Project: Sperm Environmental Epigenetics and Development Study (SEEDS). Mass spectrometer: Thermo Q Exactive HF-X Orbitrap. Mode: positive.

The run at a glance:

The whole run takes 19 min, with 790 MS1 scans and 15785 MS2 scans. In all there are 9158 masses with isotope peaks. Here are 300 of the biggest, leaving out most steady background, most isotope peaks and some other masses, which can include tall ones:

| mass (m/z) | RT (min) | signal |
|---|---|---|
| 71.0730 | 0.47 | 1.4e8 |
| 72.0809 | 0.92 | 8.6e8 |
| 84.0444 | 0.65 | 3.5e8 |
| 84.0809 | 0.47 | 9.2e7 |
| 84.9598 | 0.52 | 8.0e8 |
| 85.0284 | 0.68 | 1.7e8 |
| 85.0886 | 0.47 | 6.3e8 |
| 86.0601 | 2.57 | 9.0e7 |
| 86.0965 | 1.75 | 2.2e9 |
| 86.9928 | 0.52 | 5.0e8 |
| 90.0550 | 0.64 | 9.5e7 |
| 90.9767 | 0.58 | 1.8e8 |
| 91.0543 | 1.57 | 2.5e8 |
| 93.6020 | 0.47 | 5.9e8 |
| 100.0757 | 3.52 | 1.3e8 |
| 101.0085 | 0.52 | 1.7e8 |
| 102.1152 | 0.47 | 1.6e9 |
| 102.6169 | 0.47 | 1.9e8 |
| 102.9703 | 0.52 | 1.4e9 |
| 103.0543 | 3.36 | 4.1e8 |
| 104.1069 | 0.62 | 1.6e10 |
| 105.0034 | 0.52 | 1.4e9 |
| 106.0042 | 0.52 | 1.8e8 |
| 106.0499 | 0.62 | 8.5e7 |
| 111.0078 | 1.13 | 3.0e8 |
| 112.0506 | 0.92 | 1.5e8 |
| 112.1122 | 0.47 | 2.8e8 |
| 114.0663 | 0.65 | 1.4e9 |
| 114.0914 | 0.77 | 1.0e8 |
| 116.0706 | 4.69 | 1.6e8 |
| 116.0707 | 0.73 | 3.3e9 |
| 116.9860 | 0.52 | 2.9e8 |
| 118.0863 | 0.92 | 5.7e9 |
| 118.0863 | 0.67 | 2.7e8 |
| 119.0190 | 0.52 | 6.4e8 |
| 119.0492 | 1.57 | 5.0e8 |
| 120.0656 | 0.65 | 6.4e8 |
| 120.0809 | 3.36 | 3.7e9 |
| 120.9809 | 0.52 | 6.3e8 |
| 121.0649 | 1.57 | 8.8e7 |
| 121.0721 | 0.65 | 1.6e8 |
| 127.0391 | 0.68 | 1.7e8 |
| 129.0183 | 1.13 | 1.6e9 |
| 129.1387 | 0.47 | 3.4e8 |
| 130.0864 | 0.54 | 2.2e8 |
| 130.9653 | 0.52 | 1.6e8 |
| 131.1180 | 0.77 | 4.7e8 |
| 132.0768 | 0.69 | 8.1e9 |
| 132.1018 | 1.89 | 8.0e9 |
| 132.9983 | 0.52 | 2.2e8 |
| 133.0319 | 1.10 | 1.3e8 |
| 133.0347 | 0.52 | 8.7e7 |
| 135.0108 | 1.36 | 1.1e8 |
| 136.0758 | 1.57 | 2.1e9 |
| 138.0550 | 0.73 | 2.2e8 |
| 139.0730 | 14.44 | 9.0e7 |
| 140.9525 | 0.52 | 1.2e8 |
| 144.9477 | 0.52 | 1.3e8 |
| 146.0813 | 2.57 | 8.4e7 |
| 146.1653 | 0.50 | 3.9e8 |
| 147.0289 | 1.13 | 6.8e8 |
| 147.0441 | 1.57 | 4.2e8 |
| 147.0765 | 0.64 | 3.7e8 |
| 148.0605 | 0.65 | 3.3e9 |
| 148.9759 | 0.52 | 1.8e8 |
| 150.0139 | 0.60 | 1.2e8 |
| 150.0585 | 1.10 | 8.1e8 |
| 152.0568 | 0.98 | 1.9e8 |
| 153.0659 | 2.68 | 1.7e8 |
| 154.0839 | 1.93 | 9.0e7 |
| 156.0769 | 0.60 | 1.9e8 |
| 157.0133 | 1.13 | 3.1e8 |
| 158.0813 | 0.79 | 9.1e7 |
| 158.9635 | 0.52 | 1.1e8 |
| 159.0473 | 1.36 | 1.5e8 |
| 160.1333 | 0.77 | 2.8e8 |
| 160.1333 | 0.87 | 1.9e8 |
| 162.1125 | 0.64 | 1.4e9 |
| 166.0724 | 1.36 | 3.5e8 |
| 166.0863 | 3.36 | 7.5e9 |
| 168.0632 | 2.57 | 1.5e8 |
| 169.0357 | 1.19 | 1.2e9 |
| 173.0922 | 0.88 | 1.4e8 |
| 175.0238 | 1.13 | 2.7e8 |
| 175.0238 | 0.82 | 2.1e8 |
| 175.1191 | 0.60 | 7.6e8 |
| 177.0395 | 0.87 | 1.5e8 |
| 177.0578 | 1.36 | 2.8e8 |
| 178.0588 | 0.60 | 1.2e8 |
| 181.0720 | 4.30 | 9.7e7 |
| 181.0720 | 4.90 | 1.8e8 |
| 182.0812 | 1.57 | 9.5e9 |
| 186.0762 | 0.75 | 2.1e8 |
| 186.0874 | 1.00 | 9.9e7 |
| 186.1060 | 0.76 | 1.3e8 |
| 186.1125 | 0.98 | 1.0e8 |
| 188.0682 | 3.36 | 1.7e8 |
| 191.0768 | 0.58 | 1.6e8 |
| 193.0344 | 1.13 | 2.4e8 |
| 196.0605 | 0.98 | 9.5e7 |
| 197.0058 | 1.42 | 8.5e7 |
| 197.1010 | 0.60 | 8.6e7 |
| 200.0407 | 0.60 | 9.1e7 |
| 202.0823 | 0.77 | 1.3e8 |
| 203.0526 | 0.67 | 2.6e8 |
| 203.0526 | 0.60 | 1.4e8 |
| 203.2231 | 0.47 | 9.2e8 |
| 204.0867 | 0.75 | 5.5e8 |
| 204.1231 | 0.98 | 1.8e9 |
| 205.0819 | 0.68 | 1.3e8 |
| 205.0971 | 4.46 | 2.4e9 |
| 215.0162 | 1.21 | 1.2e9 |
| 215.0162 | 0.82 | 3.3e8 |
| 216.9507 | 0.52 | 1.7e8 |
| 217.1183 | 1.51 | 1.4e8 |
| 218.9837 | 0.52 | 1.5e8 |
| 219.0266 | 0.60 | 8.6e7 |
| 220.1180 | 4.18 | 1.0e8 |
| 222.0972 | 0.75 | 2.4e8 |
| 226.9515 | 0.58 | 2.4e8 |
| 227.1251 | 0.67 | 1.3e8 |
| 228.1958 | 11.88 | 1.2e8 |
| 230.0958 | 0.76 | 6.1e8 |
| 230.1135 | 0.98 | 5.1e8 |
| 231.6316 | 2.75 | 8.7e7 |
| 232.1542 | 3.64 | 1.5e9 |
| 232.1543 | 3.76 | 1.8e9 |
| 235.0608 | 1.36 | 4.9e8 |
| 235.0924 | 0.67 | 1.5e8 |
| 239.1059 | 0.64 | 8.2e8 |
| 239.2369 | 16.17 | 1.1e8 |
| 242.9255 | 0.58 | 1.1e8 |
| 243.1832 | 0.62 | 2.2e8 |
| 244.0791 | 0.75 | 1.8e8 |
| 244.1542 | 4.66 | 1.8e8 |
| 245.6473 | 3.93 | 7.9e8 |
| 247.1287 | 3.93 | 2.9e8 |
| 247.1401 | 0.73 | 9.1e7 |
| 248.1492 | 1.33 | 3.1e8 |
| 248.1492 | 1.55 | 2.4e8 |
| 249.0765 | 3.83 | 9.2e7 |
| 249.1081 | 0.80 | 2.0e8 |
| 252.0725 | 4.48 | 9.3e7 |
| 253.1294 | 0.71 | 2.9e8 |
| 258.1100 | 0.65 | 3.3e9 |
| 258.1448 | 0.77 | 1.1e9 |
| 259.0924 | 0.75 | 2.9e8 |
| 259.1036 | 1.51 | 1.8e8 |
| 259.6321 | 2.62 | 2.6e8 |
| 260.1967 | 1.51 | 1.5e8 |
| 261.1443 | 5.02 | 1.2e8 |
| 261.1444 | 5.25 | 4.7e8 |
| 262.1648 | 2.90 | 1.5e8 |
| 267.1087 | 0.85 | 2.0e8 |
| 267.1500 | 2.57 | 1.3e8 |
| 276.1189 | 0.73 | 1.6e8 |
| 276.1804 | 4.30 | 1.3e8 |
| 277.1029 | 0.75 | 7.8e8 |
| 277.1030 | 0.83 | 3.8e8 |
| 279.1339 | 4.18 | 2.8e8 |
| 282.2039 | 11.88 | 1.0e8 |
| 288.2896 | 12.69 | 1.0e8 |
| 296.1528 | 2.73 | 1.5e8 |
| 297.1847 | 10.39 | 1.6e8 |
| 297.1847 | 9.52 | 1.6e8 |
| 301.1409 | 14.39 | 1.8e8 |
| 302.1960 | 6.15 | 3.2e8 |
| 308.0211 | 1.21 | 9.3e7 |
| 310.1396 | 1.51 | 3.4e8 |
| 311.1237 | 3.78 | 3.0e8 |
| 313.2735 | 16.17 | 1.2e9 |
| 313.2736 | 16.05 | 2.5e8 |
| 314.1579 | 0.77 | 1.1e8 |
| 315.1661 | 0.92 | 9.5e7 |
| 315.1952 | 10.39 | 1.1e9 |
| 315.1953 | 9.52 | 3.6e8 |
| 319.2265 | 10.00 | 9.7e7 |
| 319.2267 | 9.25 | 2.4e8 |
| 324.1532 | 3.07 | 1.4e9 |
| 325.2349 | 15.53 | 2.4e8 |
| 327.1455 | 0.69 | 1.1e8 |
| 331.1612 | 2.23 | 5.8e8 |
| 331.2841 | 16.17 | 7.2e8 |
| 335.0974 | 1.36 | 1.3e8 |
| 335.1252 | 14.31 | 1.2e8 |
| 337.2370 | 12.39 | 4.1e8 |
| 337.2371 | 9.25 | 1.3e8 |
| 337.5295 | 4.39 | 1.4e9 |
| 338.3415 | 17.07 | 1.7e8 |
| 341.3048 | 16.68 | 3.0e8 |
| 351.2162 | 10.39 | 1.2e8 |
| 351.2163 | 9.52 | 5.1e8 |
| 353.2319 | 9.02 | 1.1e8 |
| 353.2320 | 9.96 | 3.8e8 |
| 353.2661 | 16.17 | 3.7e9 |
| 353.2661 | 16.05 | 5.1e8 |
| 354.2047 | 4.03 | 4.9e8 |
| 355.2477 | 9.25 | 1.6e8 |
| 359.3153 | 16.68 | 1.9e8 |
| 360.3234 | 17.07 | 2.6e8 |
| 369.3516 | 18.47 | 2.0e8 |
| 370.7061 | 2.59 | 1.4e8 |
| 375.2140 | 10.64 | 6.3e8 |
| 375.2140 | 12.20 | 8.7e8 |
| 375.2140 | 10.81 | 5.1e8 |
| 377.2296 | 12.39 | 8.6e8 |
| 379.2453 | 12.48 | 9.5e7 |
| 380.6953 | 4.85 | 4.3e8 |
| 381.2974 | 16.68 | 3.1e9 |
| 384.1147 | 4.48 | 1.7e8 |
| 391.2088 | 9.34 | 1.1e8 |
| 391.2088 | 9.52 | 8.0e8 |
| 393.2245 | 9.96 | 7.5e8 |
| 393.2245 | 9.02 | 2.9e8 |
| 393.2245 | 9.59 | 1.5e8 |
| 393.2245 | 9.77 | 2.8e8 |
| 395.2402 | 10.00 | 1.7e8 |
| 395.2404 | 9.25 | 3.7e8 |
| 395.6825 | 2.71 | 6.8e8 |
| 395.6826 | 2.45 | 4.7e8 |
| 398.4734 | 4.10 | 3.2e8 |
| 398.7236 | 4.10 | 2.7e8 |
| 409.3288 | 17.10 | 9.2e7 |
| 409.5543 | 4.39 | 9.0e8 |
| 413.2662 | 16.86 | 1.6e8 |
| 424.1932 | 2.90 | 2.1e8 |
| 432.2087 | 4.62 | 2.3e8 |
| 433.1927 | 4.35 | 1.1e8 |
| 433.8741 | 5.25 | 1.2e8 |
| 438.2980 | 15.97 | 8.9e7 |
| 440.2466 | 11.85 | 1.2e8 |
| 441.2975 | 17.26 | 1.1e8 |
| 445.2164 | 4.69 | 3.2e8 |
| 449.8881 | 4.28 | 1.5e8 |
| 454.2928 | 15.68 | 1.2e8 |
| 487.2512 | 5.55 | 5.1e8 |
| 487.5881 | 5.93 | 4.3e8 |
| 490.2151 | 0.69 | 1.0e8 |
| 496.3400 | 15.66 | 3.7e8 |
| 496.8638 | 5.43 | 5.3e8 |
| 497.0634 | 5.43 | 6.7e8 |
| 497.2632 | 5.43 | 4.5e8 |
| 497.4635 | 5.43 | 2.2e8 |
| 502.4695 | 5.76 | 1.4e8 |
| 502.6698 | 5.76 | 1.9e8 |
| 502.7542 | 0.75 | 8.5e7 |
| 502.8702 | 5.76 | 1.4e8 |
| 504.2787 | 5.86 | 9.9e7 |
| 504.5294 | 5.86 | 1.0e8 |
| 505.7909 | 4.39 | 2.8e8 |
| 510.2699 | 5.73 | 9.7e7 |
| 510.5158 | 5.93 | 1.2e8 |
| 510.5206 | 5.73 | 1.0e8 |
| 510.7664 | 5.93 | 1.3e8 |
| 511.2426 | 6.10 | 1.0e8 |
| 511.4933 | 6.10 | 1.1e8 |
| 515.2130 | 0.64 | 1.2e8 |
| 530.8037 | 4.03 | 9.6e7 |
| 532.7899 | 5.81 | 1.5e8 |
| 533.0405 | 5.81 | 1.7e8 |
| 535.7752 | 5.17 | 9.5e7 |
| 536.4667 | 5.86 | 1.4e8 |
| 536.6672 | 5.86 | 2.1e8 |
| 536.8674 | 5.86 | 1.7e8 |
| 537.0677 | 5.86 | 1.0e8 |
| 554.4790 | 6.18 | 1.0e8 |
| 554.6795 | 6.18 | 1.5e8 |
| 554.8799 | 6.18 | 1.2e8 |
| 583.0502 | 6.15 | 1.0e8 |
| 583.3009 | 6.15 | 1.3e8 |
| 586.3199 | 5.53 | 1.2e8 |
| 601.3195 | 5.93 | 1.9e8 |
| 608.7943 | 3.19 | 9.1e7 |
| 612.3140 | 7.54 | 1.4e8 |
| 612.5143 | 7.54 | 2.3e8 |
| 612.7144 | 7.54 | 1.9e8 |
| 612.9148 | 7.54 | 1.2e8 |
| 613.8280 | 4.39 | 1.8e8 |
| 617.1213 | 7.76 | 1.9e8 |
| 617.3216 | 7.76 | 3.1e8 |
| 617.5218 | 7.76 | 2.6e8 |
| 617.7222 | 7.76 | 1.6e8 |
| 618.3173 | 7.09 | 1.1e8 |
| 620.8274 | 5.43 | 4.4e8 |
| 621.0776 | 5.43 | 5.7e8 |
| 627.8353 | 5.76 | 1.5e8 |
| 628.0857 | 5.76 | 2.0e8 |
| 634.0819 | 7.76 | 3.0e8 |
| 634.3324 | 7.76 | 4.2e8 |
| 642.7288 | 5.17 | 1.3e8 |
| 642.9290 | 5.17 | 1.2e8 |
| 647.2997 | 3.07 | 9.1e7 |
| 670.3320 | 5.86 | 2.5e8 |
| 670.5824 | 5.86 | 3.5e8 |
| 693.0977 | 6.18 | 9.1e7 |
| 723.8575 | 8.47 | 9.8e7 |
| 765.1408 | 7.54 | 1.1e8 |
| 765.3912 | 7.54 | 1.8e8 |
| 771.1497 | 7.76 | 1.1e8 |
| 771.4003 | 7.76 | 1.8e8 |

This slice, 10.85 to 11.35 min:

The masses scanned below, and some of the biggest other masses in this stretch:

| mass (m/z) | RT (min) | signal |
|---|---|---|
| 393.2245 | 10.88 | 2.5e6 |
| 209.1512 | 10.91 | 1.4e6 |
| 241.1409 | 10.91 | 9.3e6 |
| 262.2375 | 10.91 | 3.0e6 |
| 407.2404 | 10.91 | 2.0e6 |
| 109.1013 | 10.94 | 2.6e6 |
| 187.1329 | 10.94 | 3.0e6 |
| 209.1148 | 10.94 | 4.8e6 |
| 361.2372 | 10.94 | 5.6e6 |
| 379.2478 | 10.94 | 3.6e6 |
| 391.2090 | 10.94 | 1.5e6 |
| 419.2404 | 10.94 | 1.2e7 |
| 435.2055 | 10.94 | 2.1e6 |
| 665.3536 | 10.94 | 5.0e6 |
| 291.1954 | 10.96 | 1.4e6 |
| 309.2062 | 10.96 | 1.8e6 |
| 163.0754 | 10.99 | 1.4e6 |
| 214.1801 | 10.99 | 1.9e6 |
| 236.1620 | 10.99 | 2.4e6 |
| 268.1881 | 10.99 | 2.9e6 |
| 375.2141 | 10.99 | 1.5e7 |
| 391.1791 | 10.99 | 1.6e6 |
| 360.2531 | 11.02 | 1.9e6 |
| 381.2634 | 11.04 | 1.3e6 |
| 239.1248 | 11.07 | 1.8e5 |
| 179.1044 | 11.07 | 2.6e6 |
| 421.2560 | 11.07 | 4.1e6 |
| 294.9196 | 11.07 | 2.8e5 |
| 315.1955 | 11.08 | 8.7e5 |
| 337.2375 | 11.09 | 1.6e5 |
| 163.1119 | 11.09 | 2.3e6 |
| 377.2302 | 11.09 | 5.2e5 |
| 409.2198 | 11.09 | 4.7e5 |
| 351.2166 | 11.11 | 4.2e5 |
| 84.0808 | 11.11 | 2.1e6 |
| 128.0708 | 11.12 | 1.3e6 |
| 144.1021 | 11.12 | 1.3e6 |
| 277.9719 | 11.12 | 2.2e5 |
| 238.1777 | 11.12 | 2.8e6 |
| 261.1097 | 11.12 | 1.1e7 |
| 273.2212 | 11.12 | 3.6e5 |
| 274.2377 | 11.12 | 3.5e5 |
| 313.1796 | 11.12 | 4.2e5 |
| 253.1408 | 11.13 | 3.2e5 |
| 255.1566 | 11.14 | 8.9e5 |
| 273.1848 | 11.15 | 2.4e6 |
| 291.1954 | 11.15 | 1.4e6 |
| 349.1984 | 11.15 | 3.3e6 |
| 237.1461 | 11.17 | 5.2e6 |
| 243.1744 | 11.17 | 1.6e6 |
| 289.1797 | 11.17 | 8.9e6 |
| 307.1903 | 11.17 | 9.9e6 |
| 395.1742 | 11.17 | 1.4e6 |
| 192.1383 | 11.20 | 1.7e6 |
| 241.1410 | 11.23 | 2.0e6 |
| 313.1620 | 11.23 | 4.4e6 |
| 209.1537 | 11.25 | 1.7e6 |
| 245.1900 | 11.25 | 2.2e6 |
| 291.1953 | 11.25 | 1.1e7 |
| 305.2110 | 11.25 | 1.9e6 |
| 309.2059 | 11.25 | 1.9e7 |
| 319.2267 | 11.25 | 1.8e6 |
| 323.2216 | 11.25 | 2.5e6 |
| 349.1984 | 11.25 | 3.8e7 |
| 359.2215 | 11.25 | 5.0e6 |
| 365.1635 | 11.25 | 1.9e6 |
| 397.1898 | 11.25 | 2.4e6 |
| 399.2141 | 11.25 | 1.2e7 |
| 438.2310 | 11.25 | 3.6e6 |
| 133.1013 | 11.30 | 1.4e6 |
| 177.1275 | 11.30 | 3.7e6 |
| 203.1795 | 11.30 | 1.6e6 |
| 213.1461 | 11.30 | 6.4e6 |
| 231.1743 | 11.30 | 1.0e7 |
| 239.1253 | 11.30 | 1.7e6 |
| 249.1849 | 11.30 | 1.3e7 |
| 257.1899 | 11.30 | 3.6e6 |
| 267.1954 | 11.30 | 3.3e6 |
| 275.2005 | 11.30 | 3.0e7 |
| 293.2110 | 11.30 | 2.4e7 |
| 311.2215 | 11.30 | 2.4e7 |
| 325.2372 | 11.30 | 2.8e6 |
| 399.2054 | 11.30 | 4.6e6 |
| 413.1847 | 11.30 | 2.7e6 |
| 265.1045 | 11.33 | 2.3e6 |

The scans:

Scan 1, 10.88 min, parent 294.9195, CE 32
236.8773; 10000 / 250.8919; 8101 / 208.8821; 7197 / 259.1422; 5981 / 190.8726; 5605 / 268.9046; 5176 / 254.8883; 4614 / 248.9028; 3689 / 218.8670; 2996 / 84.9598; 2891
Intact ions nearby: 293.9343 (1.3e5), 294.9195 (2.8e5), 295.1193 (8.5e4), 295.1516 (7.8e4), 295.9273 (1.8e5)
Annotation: Likely inorganic or metal-containing ion. The spectrum may be mixed.

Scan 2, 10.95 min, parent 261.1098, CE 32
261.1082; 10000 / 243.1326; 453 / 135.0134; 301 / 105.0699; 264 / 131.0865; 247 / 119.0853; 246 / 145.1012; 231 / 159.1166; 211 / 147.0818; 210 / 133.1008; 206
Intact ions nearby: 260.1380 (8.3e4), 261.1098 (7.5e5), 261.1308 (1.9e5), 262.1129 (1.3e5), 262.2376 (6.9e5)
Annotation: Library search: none. No formula scored well. Fragments with one fitting formula: 159.1166 C12H15+, 145.1012 C11H13+, 133.1008 C10H13+, 119.0853 C9H11+, 105.0699 C8H9+.

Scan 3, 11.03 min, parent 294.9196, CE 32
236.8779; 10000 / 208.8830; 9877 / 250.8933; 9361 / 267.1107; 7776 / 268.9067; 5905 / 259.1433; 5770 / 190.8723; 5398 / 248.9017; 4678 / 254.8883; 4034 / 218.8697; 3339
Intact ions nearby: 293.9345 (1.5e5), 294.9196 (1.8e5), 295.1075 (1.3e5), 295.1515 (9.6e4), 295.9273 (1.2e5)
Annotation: Likely inorganic or metal-containing ion. The spectrum may be mixed.

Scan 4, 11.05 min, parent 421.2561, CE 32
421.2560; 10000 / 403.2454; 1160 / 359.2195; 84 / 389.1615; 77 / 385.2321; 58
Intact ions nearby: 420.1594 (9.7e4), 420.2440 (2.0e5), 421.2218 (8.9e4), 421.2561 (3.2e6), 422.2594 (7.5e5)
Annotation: Ion C22H38NaO6+, likely [M+Na]+ of C22H38O6; structure open.

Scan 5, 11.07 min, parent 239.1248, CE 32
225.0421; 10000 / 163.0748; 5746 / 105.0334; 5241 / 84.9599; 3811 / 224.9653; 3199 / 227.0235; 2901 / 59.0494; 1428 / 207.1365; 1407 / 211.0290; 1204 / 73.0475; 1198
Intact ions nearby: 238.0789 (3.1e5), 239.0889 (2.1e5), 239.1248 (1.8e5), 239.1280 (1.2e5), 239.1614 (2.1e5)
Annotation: Likely siloxane background ion. This scan alone may not settle the call. The spectrum may be mixed.

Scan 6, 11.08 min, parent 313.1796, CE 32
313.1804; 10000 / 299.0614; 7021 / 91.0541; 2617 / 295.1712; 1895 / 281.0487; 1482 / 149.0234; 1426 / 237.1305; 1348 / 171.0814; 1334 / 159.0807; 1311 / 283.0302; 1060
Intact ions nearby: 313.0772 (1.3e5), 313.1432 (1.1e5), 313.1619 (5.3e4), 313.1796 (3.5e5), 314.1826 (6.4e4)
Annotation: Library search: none. No formula scored well. Fragments with one fitting formula: 91.0541 C7H7+. The spectrum may be mixed.

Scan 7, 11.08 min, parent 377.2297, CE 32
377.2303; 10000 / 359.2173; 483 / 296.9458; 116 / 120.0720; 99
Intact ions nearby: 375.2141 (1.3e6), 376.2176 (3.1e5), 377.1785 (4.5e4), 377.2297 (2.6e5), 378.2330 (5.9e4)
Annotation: Best ion formula, uncertain: C20H34NaO5+.

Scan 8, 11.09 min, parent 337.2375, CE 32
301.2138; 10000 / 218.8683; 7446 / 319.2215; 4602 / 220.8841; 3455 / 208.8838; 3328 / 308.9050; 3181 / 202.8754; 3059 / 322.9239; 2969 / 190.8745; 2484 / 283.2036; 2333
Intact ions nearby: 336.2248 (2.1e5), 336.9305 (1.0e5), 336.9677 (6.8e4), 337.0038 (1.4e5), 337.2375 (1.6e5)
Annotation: Ion C20H33O4+, likely [M+H]+ of C20H32O4; structure open. Some main peaks are unassigned, so the spectrum may be mixed. The spectrum may be mixed.

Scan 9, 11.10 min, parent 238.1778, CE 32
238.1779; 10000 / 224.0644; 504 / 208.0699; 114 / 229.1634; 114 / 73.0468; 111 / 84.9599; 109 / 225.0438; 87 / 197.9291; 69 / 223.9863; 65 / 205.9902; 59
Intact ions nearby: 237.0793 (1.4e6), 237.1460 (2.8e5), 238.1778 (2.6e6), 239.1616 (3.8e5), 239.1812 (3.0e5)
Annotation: The ion is C12H25NNaO2+. Another ion of the same compound would help confirm this.

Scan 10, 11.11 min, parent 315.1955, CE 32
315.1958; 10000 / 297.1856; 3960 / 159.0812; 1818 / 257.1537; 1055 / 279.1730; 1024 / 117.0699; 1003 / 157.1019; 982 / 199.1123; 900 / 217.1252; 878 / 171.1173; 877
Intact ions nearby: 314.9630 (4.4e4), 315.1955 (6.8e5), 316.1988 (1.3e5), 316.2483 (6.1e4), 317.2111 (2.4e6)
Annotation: The ion is C20H27O3+.
Ranked candidates for C20H28O4 [M+H-H2O]+:
  PGB3 (LMFA03010141), CCC=CCC(O)C=CC1=C(CC=CCCCC(=O)O)C(=O)CC1: 0.15
  other: 0.85

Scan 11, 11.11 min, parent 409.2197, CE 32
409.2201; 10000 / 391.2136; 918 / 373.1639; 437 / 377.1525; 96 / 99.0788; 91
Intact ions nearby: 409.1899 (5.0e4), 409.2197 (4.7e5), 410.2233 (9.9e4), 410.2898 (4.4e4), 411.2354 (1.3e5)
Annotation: Best ion formula, uncertain: C20H34NaO7+. Another ion of the same compound would help confirm this.

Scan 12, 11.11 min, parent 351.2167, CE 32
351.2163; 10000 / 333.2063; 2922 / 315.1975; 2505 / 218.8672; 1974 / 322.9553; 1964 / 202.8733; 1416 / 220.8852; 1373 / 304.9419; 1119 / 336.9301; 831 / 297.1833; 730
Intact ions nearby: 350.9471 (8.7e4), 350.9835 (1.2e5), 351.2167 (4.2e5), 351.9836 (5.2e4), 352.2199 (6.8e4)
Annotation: Ion C20H31O5+, likely [M+H]+ of C20H30O5; structure open.

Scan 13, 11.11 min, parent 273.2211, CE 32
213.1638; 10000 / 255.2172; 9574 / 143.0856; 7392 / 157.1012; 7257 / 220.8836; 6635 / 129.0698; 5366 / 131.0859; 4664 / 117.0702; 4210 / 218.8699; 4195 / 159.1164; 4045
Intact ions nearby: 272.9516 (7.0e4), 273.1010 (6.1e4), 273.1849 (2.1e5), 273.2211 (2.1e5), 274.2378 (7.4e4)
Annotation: The ion is C19H29O+. The spectrum may be mixed.

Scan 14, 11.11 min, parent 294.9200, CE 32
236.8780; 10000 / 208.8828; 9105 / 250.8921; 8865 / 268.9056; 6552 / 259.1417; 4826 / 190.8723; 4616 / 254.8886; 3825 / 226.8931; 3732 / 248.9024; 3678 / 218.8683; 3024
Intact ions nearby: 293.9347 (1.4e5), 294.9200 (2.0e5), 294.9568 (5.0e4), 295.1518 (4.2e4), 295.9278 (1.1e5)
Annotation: Likely inorganic or metal-containing ion.

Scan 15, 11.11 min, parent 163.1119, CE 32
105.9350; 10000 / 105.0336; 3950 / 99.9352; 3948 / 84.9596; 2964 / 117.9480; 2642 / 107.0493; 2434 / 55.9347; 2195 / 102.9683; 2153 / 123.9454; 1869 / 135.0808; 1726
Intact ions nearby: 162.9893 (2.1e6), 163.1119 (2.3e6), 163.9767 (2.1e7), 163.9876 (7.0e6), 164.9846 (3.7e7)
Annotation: Likely inorganic or metal-containing ion. The spectrum may be mixed.

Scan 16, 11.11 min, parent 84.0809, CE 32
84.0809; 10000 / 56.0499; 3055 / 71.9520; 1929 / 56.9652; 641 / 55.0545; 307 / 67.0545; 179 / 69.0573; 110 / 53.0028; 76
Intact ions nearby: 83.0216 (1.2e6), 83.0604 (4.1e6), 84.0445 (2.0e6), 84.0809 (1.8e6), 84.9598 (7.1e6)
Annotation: The ion is C5H10N+.
Ranked candidates:
  Prolinol, OCC1CCCN1 as [M+H-H2O]+: 0.09
  piperidin-3-ol, OC1CCCNC1 as [M+H-H2O]+: 0.09
  Tetrahydropyridine, C1=CNCCC1 as [M+H]+: 0.05
  other: 0.77

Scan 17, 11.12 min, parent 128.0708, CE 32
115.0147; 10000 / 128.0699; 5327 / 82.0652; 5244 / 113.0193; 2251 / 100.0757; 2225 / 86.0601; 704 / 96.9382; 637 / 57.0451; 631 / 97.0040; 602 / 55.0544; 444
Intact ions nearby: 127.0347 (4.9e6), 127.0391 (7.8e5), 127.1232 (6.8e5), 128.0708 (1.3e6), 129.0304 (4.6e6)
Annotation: The ion is C6H10NO2+.

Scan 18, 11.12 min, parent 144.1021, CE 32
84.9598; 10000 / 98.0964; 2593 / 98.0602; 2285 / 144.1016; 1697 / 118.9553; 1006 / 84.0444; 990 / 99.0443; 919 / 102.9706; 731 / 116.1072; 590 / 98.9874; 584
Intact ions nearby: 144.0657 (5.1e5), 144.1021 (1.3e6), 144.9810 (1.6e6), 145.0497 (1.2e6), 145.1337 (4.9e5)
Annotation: The ion is C7H14NO2+. Some main peaks are unassigned, so the spectrum may be mixed.

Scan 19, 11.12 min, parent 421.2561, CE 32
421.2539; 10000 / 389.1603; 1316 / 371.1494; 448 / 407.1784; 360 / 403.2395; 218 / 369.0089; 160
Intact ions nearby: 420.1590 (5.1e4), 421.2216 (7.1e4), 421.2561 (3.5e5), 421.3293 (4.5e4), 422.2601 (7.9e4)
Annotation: Best ion formula, uncertain: C22H38NaO6+. This scan alone may not settle the call.

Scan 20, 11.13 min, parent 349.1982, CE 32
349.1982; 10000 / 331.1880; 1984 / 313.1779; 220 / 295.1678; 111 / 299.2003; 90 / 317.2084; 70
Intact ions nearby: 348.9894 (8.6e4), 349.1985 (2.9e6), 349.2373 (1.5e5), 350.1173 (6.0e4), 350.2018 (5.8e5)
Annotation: Best ion formula, uncertain: C18H30NaO5+. This scan alone may not settle the call.

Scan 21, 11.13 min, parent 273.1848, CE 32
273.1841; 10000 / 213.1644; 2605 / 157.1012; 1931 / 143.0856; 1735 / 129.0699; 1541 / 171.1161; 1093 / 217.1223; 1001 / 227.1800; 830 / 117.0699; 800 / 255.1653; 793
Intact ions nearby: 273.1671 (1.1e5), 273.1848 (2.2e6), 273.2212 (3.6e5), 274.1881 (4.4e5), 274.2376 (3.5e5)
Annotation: The ion is C18H25O2+. Possibly formed in the source.

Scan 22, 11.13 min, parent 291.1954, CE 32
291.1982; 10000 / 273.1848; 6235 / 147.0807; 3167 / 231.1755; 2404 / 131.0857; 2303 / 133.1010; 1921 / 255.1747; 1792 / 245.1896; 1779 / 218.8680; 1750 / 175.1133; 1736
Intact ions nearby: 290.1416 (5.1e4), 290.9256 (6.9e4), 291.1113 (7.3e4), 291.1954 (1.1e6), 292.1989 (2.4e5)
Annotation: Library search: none. No formula scored well. Neutral losses: H2O to 273.1848, 2 H2O to 255.1747, CH2O2 to 245.1896, C2H4O2 to 231.1755. Fragments with one fitting formula: 133.1010 C10H13+, 131.0857 C10H11+.

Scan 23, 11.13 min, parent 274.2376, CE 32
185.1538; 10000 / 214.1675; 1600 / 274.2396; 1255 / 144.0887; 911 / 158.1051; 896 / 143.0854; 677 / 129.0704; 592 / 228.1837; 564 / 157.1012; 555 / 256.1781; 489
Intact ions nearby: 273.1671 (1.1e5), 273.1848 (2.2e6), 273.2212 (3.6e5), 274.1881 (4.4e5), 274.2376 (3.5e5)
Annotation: Ion C15H32NO3+, likely [M]+ of C15H32NO3; structure open. This scan alone may not settle the call. The spectrum may be mixed.
Ranked candidates for C15H32NO3 [M]+:
  CCCCCCCCC(=O)OCC[N+](C)(C)CCO (in silico): 0.10
  other: 0.90

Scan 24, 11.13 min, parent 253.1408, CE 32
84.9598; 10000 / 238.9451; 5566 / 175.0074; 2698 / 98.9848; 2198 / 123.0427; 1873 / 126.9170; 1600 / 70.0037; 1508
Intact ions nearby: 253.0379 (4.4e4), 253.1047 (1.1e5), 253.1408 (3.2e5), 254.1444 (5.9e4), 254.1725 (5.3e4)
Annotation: Likely inorganic or metal-containing ion.

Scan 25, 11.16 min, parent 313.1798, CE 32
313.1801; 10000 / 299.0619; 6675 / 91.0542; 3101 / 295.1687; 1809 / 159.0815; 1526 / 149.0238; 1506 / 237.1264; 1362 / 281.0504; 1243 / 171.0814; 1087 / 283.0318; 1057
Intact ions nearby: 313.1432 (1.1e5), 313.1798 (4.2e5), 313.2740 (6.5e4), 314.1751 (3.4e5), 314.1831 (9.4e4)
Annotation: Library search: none. No formula scored well. Neutral losses: H2O to 295.1687. Fragments with one fitting formula: 91.0542 C7H7+.

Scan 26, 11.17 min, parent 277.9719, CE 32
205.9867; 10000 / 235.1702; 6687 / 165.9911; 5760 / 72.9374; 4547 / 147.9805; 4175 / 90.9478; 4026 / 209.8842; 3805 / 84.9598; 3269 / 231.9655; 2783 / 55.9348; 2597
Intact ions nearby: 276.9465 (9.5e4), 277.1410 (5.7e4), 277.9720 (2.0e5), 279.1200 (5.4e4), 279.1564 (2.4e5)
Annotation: Likely inorganic or metal-containing ion.

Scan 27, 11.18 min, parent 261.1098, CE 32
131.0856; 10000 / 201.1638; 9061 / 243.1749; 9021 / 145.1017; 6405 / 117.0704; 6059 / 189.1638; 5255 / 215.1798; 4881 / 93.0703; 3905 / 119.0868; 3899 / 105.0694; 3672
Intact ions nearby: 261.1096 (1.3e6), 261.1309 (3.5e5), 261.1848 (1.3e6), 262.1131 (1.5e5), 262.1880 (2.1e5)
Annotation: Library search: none. No formula scored well. Fragments with one fitting formula: 145.1017 C11H13+, 131.0856 C10H11+, 117.0704 C9H9+, 105.0694 C8H9+, 93.0703 C7H9+. The spectrum may be mixed.

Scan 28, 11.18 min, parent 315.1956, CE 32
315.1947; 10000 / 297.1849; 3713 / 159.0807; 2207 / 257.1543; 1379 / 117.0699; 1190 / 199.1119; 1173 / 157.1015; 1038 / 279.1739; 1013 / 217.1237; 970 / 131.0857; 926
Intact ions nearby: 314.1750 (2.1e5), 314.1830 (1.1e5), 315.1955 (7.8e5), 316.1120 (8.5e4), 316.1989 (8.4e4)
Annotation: The ion is C20H27O3+.

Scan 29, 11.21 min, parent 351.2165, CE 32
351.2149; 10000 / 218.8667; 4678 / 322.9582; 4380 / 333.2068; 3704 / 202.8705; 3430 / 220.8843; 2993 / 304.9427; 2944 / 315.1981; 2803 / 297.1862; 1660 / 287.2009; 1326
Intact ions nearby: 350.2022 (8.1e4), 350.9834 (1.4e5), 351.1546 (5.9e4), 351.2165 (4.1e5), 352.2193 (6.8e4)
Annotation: Best ion formula, uncertain: C20H31O5+. Some main peaks are unassigned, so the spectrum may be mixed.

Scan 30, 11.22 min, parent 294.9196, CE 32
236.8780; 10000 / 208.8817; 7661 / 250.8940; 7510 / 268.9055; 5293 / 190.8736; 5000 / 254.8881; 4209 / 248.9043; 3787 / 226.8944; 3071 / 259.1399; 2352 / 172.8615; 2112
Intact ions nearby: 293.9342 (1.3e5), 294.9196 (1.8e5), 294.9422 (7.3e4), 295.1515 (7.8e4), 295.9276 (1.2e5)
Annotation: Likely inorganic or metal-containing ion. The spectrum may be mixed.

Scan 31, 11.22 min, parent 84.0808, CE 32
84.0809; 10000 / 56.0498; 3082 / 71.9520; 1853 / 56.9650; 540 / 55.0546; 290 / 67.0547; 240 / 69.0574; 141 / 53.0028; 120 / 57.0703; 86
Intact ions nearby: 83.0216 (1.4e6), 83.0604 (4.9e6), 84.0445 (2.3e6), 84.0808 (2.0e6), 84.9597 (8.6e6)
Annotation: The ion is C5H10N+.
Ranked candidates:
  Prolinol, OCC1CCCN1 as [M+H-H2O]+: 0.19
  piperidin-3-ol, OC1CCCNC1 as [M+H-H2O]+: 0.10
  Tetrahydropyridine, C1=CNCCC1 as [M+H]+: 0.05
  other: 0.66

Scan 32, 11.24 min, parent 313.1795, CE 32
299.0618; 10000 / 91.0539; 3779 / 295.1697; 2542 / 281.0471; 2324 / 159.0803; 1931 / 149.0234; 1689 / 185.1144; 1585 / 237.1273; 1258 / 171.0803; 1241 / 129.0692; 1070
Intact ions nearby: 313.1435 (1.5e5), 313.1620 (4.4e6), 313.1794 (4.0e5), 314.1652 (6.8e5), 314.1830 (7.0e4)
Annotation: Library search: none. No formula scored well. Fragments with one fitting formula: 91.0539 C7H7+. The spectrum may be mixed.

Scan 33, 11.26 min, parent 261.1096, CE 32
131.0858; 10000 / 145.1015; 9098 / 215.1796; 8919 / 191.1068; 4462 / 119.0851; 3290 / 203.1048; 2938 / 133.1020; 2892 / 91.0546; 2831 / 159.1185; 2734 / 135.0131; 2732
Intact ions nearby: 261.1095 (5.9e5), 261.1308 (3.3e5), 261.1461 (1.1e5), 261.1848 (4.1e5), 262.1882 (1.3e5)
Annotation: Best ion formula, uncertain: C13H18NaO4+. The call may need more than this one scan. The spectrum may be mixed.

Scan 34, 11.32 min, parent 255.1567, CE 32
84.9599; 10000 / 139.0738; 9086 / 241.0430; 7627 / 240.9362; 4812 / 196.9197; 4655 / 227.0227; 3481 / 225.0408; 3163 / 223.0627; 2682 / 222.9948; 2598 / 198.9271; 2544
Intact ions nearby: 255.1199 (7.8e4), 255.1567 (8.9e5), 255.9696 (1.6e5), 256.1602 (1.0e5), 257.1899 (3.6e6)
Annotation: Best ion formula, uncertain: C18H21O+. The selected precursor is its M+2 isotope peak.

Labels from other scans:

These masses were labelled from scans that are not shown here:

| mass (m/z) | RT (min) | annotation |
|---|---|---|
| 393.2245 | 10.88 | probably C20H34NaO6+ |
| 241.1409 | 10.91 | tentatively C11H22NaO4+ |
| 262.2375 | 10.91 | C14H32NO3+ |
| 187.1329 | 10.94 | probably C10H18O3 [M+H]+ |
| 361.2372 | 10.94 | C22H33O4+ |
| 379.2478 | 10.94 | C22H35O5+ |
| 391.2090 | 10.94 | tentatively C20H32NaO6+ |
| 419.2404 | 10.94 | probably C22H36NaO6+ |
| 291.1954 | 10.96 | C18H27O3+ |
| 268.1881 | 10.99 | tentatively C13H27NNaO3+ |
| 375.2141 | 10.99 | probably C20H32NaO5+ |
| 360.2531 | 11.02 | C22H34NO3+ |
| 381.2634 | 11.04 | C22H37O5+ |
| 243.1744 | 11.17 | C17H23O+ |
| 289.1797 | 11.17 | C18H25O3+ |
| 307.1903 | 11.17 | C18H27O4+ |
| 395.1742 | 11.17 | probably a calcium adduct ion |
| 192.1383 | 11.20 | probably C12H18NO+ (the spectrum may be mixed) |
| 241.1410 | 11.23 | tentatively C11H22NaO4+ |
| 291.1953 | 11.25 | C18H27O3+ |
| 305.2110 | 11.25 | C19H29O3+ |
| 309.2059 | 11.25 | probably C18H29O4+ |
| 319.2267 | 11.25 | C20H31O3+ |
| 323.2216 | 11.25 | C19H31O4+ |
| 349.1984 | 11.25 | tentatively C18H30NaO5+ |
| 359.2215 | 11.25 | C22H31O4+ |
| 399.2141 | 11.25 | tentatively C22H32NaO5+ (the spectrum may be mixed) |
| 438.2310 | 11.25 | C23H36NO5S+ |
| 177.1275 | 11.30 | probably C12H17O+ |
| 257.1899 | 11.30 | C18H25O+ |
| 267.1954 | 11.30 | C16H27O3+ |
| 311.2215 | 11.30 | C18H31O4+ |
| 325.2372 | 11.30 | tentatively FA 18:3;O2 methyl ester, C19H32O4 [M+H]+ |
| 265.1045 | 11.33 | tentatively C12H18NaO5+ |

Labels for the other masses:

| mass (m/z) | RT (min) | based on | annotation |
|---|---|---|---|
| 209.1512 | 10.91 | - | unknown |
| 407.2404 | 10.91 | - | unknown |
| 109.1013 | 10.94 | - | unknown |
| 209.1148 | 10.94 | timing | probably [M+Na]+ of the molecule that gives 187.1329 (C10H18O3) |
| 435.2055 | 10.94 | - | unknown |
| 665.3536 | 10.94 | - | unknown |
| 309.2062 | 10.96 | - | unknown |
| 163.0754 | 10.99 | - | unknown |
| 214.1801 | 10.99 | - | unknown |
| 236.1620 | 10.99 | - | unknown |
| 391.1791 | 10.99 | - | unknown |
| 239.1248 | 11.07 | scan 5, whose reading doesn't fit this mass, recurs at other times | unknown (perhaps background, or a peak's tail) |
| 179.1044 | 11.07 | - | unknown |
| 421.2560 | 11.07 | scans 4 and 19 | probably C22H38O6 [M+Na]+ |
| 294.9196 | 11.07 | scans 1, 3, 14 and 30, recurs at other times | probably an inorganic or metal-containing ion (perhaps background, or a peak's tail) |
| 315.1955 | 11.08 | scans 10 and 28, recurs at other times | C20H27O3+ (perhaps background, or a peak's tail) |
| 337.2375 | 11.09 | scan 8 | probably C20H32O4 [M+H]+ (the spectrum may be mixed) |
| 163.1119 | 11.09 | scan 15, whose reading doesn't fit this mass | unknown |
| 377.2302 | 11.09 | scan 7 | tentatively C20H34NaO5+ |
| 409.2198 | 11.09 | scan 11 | tentatively C20H34NaO7+ |
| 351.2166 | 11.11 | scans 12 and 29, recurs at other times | probably C20H30O5 [M+H]+ (perhaps background, or a peak's tail) |
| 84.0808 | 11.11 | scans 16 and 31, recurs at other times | C5H10N+ (perhaps background, or a peak's tail) |
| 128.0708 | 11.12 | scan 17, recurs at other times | probably C6H10NO2+ (perhaps background, or a peak's tail) |
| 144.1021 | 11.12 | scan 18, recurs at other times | probably C7H14NO2+ (the spectrum may be mixed) (perhaps background, or a peak's tail) |
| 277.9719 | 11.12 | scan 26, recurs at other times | probably an inorganic or metal-containing ion (perhaps background, or a peak's tail) |
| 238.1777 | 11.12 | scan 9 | probably C12H25NNaO2+ |
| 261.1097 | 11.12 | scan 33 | tentatively C13H18NaO4+ (the spectrum may be mixed) |
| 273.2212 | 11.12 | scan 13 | probably C19H29O+ (the spectrum may be mixed) |
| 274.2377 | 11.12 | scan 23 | probably C15H32NO3 [M]+ (the spectrum may be mixed) |
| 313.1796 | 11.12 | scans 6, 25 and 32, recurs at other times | unknown (perhaps background, or a peak's tail) |
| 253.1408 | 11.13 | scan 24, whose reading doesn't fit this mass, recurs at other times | unknown (perhaps background, or a peak's tail) |
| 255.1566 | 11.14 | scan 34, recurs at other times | perhaps an isotope peak of C18H21O+ (perhaps background, or a peak's tail) |
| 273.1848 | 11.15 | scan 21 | C18H25O2+ |
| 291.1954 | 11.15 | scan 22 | unknown |
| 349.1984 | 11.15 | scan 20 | tentatively C18H30NaO5+ |
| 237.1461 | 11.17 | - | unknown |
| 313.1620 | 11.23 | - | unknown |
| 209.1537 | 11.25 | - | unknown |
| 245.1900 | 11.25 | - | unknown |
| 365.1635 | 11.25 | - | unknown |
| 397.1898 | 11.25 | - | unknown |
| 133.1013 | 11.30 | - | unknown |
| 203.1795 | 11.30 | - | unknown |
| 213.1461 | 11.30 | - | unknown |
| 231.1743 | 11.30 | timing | probably [M+H-2H2O]+ of the molecule that gives 267.1954 (C16H26O3) |
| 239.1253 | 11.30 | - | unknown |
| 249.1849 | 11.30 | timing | probably [M+H-H2O]+ of the molecule that gives 267.1954 (C16H26O3) |
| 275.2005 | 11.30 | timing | probably [M+H-2H2O]+ of the molecule that gives 311.2215 (C18H30O4) |
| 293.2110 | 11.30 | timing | probably [M+H-H2O]+ of the molecule that gives 311.2215 (C18H30O4) |
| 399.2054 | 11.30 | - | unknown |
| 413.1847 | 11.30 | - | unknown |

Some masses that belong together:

- At 10.94 min, 2 masses probably come from one molecule, C10H18O3: 187.1329 [M+H]+ and 209.1148 [M+Na]+.
- At 11.30 min, 3 masses probably come from one molecule, C18H30O4: 311.2215 [M+H]+, 293.2110 [M+H-H2O]+ and 275.2005 [M+H-2H2O]+.
- At 11.30 min, 3 masses probably come from one molecule, C16H26O3: 267.1954 [M+H]+, 249.1849 [M+H-H2O]+ and 231.1743 [M+H-2H2O]+.